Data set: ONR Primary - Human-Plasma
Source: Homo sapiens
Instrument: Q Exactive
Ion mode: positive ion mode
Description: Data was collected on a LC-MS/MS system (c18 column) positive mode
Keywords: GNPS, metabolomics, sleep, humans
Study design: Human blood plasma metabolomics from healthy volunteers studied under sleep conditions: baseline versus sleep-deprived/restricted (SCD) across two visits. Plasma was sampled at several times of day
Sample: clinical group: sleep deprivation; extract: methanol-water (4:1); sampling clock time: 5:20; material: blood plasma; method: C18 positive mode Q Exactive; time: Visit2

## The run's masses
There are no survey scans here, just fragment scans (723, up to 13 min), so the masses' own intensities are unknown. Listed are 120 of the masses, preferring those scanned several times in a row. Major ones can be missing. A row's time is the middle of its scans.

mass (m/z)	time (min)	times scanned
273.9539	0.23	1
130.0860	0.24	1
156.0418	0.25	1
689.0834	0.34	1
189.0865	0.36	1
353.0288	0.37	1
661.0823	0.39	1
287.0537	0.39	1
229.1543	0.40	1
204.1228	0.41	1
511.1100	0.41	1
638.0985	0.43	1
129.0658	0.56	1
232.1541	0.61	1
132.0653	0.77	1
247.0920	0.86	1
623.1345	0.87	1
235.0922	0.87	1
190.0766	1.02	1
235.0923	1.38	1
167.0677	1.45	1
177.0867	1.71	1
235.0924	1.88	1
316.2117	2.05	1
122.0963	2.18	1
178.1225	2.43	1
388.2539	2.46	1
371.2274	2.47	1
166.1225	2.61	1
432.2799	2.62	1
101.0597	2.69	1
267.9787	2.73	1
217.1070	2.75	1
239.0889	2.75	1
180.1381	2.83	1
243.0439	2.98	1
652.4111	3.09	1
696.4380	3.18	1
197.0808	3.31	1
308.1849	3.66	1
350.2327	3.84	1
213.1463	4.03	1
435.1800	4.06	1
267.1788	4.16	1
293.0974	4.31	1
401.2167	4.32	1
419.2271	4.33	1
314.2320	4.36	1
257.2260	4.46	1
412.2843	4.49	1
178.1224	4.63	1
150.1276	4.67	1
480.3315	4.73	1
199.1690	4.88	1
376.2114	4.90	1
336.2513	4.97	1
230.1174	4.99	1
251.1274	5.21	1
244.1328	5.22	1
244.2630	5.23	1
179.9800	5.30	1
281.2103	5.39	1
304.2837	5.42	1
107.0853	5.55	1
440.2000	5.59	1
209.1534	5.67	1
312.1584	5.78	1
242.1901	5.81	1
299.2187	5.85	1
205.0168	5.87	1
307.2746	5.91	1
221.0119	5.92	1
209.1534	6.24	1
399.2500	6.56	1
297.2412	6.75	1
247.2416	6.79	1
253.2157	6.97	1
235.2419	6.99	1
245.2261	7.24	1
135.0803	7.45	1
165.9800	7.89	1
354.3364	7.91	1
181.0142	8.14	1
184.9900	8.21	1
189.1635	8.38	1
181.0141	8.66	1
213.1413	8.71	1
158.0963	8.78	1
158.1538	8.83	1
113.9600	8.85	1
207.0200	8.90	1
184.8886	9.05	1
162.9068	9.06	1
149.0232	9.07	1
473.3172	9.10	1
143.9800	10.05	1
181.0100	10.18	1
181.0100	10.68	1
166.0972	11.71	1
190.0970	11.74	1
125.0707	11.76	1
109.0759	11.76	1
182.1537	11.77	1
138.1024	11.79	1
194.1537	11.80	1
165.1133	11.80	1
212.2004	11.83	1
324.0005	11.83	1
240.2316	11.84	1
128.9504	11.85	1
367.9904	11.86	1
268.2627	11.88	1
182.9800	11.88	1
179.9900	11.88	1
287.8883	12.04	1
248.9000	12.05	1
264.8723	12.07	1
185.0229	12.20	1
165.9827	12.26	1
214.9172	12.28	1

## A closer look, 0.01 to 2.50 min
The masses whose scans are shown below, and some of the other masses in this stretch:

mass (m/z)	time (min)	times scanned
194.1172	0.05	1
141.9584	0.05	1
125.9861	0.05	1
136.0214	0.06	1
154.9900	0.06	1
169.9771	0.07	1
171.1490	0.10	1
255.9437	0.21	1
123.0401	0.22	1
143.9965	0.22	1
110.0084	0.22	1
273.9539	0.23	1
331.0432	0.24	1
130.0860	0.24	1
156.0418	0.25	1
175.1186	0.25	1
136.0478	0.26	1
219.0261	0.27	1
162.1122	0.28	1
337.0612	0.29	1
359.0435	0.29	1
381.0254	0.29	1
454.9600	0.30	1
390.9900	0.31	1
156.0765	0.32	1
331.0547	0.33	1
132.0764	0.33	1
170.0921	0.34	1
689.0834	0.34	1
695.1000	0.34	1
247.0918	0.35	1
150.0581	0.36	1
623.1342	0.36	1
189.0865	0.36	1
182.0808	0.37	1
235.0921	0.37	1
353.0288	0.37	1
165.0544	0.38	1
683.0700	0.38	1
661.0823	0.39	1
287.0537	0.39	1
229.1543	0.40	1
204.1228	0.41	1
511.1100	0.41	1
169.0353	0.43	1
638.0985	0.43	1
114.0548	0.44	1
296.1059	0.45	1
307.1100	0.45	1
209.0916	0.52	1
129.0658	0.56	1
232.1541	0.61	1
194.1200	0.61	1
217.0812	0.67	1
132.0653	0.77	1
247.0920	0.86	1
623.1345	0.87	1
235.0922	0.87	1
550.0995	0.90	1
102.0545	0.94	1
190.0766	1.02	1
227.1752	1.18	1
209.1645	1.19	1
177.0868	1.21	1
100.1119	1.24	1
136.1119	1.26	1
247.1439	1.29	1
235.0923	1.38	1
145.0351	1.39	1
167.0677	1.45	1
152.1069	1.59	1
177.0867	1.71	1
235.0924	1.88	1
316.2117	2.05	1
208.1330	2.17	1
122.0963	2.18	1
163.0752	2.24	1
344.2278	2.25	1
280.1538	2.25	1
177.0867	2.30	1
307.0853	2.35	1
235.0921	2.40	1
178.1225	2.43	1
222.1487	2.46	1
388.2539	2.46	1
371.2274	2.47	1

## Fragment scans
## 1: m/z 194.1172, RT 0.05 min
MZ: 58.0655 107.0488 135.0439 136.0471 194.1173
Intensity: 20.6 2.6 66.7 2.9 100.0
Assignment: Tentatively (4-carboxyphenyl)methyl-trimethylazanium, C[N+](C)(C)Cc1ccc(C(=O)O)cc1 or a related isomer (C11H16NO2, [M]+).
Assigned peaks:
  58.0655 C3H8N+
  135.0439 C8H7O2+ loss of C3H9N
  194.1173 C11H16NO2+ precursor
Candidates for C11H16NO2 [M]+, with the chance of each:
  (4-carboxyphenyl)methyl-trimethylazanium, C[N+](C)(C)Cc1ccc(C(=O)O)cc1: 35%
  (3-carboxyphenyl)methyl-trimethylazanium, C[N+](C)(C)Cc1cccc(C(=O)O)c1: 6%
  other: 59%

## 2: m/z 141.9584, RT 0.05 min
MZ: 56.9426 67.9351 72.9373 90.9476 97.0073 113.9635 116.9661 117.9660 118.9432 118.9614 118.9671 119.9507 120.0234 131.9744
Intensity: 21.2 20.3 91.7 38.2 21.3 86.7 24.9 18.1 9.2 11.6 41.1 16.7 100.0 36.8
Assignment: Likely inorganic or metal-containing ion.

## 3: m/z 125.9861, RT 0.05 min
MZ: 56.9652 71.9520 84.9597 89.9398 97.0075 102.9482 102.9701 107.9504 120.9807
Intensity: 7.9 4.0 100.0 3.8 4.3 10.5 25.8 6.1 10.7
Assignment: Likely inorganic or metal-containing ion.

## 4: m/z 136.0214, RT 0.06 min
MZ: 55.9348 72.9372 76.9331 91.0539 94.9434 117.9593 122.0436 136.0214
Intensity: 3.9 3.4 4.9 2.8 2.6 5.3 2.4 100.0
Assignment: Likely inorganic or metal-containing ion.

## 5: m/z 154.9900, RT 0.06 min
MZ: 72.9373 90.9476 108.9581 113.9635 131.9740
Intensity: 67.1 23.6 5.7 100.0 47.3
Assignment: Likely inorganic or metal-containing ion.

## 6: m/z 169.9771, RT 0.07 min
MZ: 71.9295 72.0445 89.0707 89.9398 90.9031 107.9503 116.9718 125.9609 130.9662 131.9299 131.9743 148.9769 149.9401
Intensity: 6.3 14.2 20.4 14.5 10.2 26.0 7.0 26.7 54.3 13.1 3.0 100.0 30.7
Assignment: Likely inorganic or metal-containing ion.

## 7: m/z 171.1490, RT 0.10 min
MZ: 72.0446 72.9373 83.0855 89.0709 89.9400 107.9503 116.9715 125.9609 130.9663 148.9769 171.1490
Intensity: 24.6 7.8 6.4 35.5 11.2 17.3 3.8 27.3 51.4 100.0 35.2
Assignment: Best ion formula, uncertain: C9H19N2O+. Much of the strong signal is not assigned to this ion.

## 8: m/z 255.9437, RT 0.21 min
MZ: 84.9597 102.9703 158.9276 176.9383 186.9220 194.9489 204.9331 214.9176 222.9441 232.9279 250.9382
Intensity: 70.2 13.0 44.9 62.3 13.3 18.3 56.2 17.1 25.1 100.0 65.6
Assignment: Likely inorganic or metal-containing ion.

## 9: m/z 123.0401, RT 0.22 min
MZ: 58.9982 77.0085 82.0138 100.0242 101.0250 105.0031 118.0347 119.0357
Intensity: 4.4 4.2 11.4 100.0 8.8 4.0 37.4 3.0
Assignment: Reads as magnesium adduct ion (MgC4H7N2O+).

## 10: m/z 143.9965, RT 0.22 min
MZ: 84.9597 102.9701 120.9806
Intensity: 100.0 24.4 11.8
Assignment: Reads as calcium adduct ion (CaC4H5N2Na+).

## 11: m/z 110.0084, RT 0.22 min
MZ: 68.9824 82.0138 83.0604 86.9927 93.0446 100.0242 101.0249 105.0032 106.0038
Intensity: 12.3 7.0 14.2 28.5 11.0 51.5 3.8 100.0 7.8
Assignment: Reads as magnesium adduct ion (MgC3H4NO2+).

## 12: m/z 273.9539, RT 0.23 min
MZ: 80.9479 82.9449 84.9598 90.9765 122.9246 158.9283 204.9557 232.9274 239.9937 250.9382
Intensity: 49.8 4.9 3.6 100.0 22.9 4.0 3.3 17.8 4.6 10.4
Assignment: Likely inorganic or metal-containing ion.

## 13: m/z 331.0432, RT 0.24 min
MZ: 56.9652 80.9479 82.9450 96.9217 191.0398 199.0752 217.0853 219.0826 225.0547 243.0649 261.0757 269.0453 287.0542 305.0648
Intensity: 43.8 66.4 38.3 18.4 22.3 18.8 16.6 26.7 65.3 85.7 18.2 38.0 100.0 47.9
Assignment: Reads as calcium adduct ion (CaC13H16O6Na+).

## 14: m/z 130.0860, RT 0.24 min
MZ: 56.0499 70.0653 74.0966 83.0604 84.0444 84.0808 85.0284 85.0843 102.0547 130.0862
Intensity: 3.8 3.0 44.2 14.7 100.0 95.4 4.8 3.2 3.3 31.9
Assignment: [M+H]+ of C6H11NO2; best candidate, uncertain: Pipecolic acid, O=C(O)C1CCCCN1.
Assigned peaks:
  74.0966 C4H12N+ loss of C2O2
  84.0444 C4H6NO+ loss of C2H6O
  84.0808 C5H10N+ loss of CH2O2
  85.0284 C4H5O2+ loss of C2H7N
  130.0862 C6H12NO2+ precursor
Candidates for C6H11NO2 [M+H]+, with the chance of each:
  Pipecolic acid, O=C(O)C1CCCCN1: 68%
  other: 32%

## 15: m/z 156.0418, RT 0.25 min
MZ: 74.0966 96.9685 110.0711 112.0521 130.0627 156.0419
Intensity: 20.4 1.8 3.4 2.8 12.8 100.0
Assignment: Likely inorganic or metal-containing ion. This scan alone may not settle the call.

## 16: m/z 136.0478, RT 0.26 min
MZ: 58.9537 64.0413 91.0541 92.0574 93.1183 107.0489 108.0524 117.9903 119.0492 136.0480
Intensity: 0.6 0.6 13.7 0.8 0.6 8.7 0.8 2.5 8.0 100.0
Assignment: Not annotated.

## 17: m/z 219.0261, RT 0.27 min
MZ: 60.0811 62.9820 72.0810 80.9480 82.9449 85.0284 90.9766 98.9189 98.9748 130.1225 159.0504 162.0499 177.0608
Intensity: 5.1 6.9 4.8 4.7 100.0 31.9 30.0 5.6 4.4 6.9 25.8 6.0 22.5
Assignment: Low-mass fragments fit 85.0284 C4H5O2+. Often a marker: 85.0284 (the acylcarnitine marker); isomers are possible.

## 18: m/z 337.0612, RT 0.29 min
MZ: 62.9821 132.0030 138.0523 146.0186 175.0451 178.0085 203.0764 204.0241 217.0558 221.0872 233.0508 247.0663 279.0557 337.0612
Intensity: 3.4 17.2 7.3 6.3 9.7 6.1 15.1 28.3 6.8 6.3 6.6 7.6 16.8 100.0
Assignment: Formula candidates: C16H14N2NaO3S+ 0.09.

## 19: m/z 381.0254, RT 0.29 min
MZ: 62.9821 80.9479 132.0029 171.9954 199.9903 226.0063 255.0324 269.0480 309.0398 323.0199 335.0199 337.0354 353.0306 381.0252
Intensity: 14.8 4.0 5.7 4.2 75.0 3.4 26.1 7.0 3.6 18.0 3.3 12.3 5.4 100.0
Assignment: Best ion formula, uncertain: C14H10ClF4N2O4+.
Assigned peaks:
  226.0063 C10H6ClFNO2+
  255.0324 C11H9ClFN2O2+
  309.0398 C12H10ClF4N2O+ loss of C2O3
  323.0199 C12H8ClF4N2O2+ loss of C2H2O2
  335.0199 C13H8ClF4N2O2+ loss of CH2O2
  337.0354 C13H10ClF4N2O2+ loss of CO2
  353.0306 C13H10ClF4N2O3+ loss of CO
  381.0252 C14H10ClF4N2O4+ precursor
Candidates for C14H9ClF4N2O4 [M+H]+, with the chance of each:
  flufenpyr, Cc1c(C(F)(F)F)cnn(-c2cc(OCC(=O)O)c(Cl)cc2F)c1=O: 23%
  other: 77%

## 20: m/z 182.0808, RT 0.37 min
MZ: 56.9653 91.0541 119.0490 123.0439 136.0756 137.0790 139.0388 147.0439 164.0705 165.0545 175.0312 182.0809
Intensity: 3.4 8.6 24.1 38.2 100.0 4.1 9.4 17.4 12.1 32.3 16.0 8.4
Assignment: C9H11NO3, seen as [M+H]+. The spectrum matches Tyrosine, NC(Cc1ccc(O)cc1)C(=O)O (MSI level 2).
Assigned peaks:
  91.0541 C7H7+ loss of C2H5NO3
  119.0490 C8H7O+ loss of CH5NO2
  123.0439 C7H7O2+ loss of C2H5NO
  136.0756 C8H10NO+ loss of CH2O2
  147.0439 C9H7O2+ loss of H2O + NH3
  165.0545 C9H9O3+ loss of NH3
  182.0809 C9H12NO3+ precursor

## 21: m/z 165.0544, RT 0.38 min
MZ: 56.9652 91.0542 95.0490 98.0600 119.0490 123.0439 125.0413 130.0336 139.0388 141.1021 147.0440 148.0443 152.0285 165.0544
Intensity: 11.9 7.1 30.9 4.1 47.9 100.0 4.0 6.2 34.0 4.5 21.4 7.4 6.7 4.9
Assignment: Comes out with scan 20, and together they fit one molecule, C9H11NO3, as [M+H]+ there and [M+H-NH3]+ here. The ion is then C9H9O3+.
Assigned peaks:
  91.0542 C7H7+ loss of C2H2O3
  95.0490 C6H7O+ loss of C3H2O2
  119.0490 C8H7O+ loss of CH2O2
  123.0439 C7H7O2+ loss of C2H2O
  139.0388 C7H7O3+ loss of C2H2
  147.0440 C9H7O2+ loss of H2O
  165.0544 C9H9O3+ precursor

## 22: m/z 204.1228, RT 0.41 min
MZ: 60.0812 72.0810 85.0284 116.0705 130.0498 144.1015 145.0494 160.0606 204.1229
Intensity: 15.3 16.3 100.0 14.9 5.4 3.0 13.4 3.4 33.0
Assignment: [M]+ of C9H18NO4. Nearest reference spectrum Acetylcarnitine, CC(=O)OC(CC(=O)O)C[N+](C)(C)C; the fit is partial, so an isomer is as likely. In shorthand, CAR 2:0.
Assigned peaks:
  60.0812 C3H10N+
  85.0284 C4H5O2+
  144.1015 C7H14NO2+ loss of C2H4O2
  145.0494 C6H9O4+ loss of C3H9N
  204.1229 C9H18NO4+ precursor

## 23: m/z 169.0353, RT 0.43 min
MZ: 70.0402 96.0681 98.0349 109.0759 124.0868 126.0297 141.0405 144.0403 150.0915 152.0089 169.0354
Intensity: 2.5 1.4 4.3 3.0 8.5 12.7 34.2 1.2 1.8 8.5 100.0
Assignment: Putatively Uric acid (C5H4N4O3, [M+H]+): c12[nH]c(=O)[nH]c1[nH]c(=O)[nH]c2=O A positional isomer or stereoisomer could give the same spectrum. Compound class: Organoheterocyclic compounds / Imidazopyrimidines.
Assigned peaks:
  98.0349 C3H4N3O+ loss of C2HNO2
  126.0297 C4H4N3O2+ loss of HNCO
  141.0405 C4H5N4O2+ loss of CO
  169.0354 C5H5N4O3+ precursor

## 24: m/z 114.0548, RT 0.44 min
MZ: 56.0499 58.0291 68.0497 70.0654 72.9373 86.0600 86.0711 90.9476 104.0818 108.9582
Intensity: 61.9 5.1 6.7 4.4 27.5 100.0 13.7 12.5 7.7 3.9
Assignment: The ion is C5H8NO2+.
Assigned peaks:
  56.0499 C3H6N+ loss of C2H2O2
  58.0291 C2H4NO+ loss of C3H4O
  68.0497 C4H6N+ loss of CH2O2
  70.0654 C4H8N+ loss of CO2
  86.0600 C4H8NO+ loss of CO

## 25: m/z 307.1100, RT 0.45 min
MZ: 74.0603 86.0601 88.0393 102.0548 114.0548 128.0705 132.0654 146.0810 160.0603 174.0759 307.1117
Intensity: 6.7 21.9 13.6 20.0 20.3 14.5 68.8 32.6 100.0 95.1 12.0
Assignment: Low-mass fragments fit 146.0810 C6H12NO3+, 132.0654 C5H10NO3+, 128.0705 C6H10NO2+, 114.0548 C5H8NO2+, 102.0548 C4H8NO2+, 88.0393 C3H6NO2+, 86.0601 C4H8NO+, 74.0603 C3H8NO+.

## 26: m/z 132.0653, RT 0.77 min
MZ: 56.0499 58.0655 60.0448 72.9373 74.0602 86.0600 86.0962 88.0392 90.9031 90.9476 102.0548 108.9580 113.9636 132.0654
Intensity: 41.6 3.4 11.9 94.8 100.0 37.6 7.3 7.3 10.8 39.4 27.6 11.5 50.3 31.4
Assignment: The ion is C5H10NO3+.
Assigned peaks:
  56.0499 C3H6N+ loss of C2H4O3
  60.0448 C2H6NO+ loss of C3H4O2
  74.0602 C3H8NO+ loss of C2H2O2
  86.0600 C4H8NO+ loss of CH2O2
  88.0392 C3H6NO2+ loss of C2H4O
  102.0548 C4H8NO2+ loss of CH2O
  132.0654 C5H10NO3+ precursor

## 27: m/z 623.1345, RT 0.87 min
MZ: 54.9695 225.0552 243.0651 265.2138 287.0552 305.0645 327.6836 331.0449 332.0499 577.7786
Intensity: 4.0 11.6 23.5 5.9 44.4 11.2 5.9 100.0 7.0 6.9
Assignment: Formula candidates: C26H27N2O16+ 0.25; C22H33NaO17P+ 0.17.

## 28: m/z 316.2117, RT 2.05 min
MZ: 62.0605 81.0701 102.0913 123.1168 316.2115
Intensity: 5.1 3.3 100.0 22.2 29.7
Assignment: Ion C16H30NO5+, likely [M+H]+ of C16H29NO5; structure open. Class: Fatty Acyls.
Assigned peaks:
  62.0605 C2H8NO+
  102.0913 C5H12NO+
  123.1168 C9H15+
  316.2115 C16H30NO5+ precursor
Candidates for C16H29NO5 [M+H]+, with the chance of each:
  COC(=O)CCC(=O)OCCN1C(C)(C)CC(O)CC1(C)C: 11%
  CC1(C)CC(OC(=O)CCCC(=O)O)CC(C)(C)N1CCO (in silico): 3%
  COC(=O)CCC(=O)OC1CC(C)(C)N(CCO)C(C)(C)C1 (in silico): 3%
  other: 83%

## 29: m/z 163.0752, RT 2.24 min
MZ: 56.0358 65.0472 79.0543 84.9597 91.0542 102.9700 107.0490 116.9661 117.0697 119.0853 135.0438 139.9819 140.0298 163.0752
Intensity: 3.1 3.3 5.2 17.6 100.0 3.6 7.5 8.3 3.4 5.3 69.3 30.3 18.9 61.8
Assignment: Ion C10H11O2+, likely [M+H]+ of C10H10O2; structure open.
Assigned peaks:
  79.0543 C6H7+ loss of C4H4O2
  91.0542 C7H7+ loss of C3H4O2
  107.0490 C7H7O+ loss of C3H4O
  119.0853 C9H11+ loss of CO2
  135.0438 C8H7O2+ loss of C2H4
  163.0752 C10H11O2+ precursor
Candidates for C10H10O2 [M+H]+, with the chance of each:
  6-Methyl-4-chromanone, Cc1ccc2c(c1)C(=O)CCO2: 9%
  5-hydroxy-2-[(E)-prop-1-enyl]benzaldehyde, CC=Cc1ccc(O)cc1C=O: 4%
  other: 87%

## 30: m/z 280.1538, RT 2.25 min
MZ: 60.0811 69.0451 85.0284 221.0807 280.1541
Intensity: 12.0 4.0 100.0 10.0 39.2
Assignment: The ion is C15H22NO4+. Class: Fatty Acyls.
Assigned peaks:
  60.0811 C3H10N+
  85.0284 C4H5O2+
  221.0807 C12H13O4+ loss of C3H9N
  280.1541 C15H22NO4+ precursor

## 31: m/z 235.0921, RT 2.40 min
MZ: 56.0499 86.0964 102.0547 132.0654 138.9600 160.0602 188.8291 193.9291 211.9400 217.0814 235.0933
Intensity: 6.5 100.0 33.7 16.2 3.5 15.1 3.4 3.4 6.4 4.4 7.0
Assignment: [M+H]+ of C8H14N2O6; best candidate, uncertain: Ethylenediaminetriacetic acid, O=C(O)CNCCN(CC(=O)O)CC(=O)O. Class: Carboxylic acids and derivatives.
Assigned peaks:
  56.0499 C3H6N+
  86.0964 C5H12N+
  102.0547 C4H8NO2+
  132.0654 C5H10NO3+
  160.0602 C6H10NO4+ loss of C2H5NO2
  217.0814 C8H13N2O5+ loss of H2O
  235.0933 C8H15N2O6+ precursor
Candidates for C8H14N2O6 [M+H]+, with the chance of each:
  Ethylenediaminetriacetic acid, O=C(O)CNCCN(CC(=O)O)CC(=O)O: 65%
  other: 35%

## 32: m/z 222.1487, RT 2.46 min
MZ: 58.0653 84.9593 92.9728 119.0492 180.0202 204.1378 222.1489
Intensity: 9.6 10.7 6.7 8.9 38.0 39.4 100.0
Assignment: The ion is C13H20NO2+.
Assigned peaks:
  58.0653 C3H8N+
  119.0492 C8H7O+
  204.1378 C13H18NO+ loss of H2O
  222.1489 C13H20NO2+ precursor

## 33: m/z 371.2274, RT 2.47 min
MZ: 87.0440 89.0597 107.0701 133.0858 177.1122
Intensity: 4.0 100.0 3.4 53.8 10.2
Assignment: Best structure, with high confidence: Octaethylene glycol, OCCOCCOCCOCCOCCOCCOCCOCCO (C16H34O9, [M+H]+). Class: Organooxygen compounds.
Assigned peaks:
  89.0597 C4H9O2+
  133.0858 C6H13O3+
  177.1122 C8H17O4+
Candidates for C16H34O9 [M+H]+, with the chance of each:
  Octaethylene glycol, OCCOCCOCCOCCOCCOCCOCCOCCO: 92%
  other: 8%

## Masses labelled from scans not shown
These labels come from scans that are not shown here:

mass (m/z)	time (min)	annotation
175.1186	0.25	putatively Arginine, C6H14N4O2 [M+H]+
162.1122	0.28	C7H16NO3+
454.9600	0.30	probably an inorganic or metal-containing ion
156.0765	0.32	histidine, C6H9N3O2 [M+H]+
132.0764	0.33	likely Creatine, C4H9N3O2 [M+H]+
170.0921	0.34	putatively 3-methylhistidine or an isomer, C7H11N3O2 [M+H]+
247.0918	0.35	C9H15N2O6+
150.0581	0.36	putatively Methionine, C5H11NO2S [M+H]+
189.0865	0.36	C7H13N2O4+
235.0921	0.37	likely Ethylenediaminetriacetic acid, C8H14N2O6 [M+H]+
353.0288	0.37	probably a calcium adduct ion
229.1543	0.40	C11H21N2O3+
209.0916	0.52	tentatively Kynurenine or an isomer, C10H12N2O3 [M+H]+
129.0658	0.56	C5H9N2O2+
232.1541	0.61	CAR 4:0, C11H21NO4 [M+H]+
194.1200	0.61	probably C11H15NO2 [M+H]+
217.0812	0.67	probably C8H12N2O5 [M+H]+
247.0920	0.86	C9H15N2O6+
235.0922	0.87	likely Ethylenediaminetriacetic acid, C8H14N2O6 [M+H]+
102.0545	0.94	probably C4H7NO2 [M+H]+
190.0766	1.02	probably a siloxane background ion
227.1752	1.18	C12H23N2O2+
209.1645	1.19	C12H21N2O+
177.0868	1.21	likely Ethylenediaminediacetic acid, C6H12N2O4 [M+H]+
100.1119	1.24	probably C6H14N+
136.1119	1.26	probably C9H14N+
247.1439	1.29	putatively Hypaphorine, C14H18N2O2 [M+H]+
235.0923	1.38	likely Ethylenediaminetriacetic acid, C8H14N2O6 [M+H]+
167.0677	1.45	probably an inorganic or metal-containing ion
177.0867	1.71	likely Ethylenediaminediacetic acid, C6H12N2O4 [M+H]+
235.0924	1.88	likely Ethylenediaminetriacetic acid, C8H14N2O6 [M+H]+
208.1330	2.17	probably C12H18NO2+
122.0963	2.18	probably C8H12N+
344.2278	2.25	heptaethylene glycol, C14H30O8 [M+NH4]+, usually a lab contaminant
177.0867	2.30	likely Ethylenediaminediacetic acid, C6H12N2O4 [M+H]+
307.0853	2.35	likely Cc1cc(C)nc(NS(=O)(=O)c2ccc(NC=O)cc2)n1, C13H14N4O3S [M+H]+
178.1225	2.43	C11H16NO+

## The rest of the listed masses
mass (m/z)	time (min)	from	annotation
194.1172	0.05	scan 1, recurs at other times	tentatively (4-carboxyphenyl)methyl-trimethylazanium or an isomer, C11H16NO2 [M]+, usually a lab contaminant (perhaps background, or a peak's tail)
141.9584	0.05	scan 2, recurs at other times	probably an inorganic or metal-containing ion (perhaps background, or a peak's tail)
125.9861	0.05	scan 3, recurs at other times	probably an inorganic or metal-containing ion (perhaps background, or a peak's tail)
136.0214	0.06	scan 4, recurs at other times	probably an inorganic or metal-containing ion (perhaps background, or a peak's tail)
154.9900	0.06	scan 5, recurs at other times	probably an inorganic or metal-containing ion (perhaps background, or a peak's tail)
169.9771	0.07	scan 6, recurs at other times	probably an inorganic or metal-containing ion (perhaps background, or a peak's tail)
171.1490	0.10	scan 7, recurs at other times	tentatively C9H19N2O+ (the spectrum may be mixed) (perhaps background, or a peak's tail)
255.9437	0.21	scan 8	probably an inorganic or metal-containing ion
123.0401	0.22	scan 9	probably a magnesium adduct ion
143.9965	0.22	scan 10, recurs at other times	probably a calcium adduct ion (perhaps background, or a peak's tail)
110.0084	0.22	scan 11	probably a magnesium adduct ion
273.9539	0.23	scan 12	probably an inorganic or metal-containing ion
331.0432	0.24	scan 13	probably a calcium adduct ion
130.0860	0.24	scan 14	tentatively Pipecolic acid, C6H11NO2 [M+H]+
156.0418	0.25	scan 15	probably an inorganic or metal-containing ion
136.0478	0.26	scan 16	unlabelled
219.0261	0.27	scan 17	unlabelled
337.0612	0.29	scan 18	unlabelled
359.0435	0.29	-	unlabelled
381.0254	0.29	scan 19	tentatively C14H10ClF4N2O4+
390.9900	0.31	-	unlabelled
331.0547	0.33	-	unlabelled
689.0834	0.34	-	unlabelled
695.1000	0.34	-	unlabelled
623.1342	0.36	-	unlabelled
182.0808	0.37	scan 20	putatively Tyrosine, C9H11NO3 [M+H]+
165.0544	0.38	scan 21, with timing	probably [M+H-NH3]+ of the molecule that gives 182.0808 (putatively Tyrosine)
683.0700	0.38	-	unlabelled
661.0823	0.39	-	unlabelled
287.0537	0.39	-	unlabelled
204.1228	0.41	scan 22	tentatively Acetylcarnitine or an isomer, C9H18NO4 [M]+
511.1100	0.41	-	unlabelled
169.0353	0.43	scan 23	putatively Uric acid, C5H4N4O3 [M+H]+
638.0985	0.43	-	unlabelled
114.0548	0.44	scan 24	C5H8NO2+
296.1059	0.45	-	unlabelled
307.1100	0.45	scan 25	unlabelled
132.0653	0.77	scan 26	C5H10NO3+
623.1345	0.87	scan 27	unlabelled
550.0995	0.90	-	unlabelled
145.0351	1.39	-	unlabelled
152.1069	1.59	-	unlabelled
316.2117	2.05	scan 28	probably C16H29NO5 [M+H]+
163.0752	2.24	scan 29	probably C10H10O2 [M+H]+
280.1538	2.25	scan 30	C15H22NO4+
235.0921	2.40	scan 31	tentatively Ethylenediaminetriacetic acid, C8H14N2O6 [M+H]+
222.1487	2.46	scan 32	C13H20NO2+
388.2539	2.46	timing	probably [M+NH4]+ of the molecule that gives 371.2274 (Octaethylene glycol), usually a lab contaminant
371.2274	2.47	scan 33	Octaethylene glycol, C16H34O9 [M+H]+, usually a lab contaminant

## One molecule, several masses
- At 0.37 min, 2 masses probably come from one molecule, putatively Tyrosine (C9H11NO3): 182.0808 [M+H]+ and 165.0544 [M+H-NH3]+.
- At 2.47 min, 2 masses probably come from one molecule, Octaethylene glycol (C16H34O9), usually a lab contaminant: 371.2274 [M+H]+ and 388.2539 [M+NH4]+.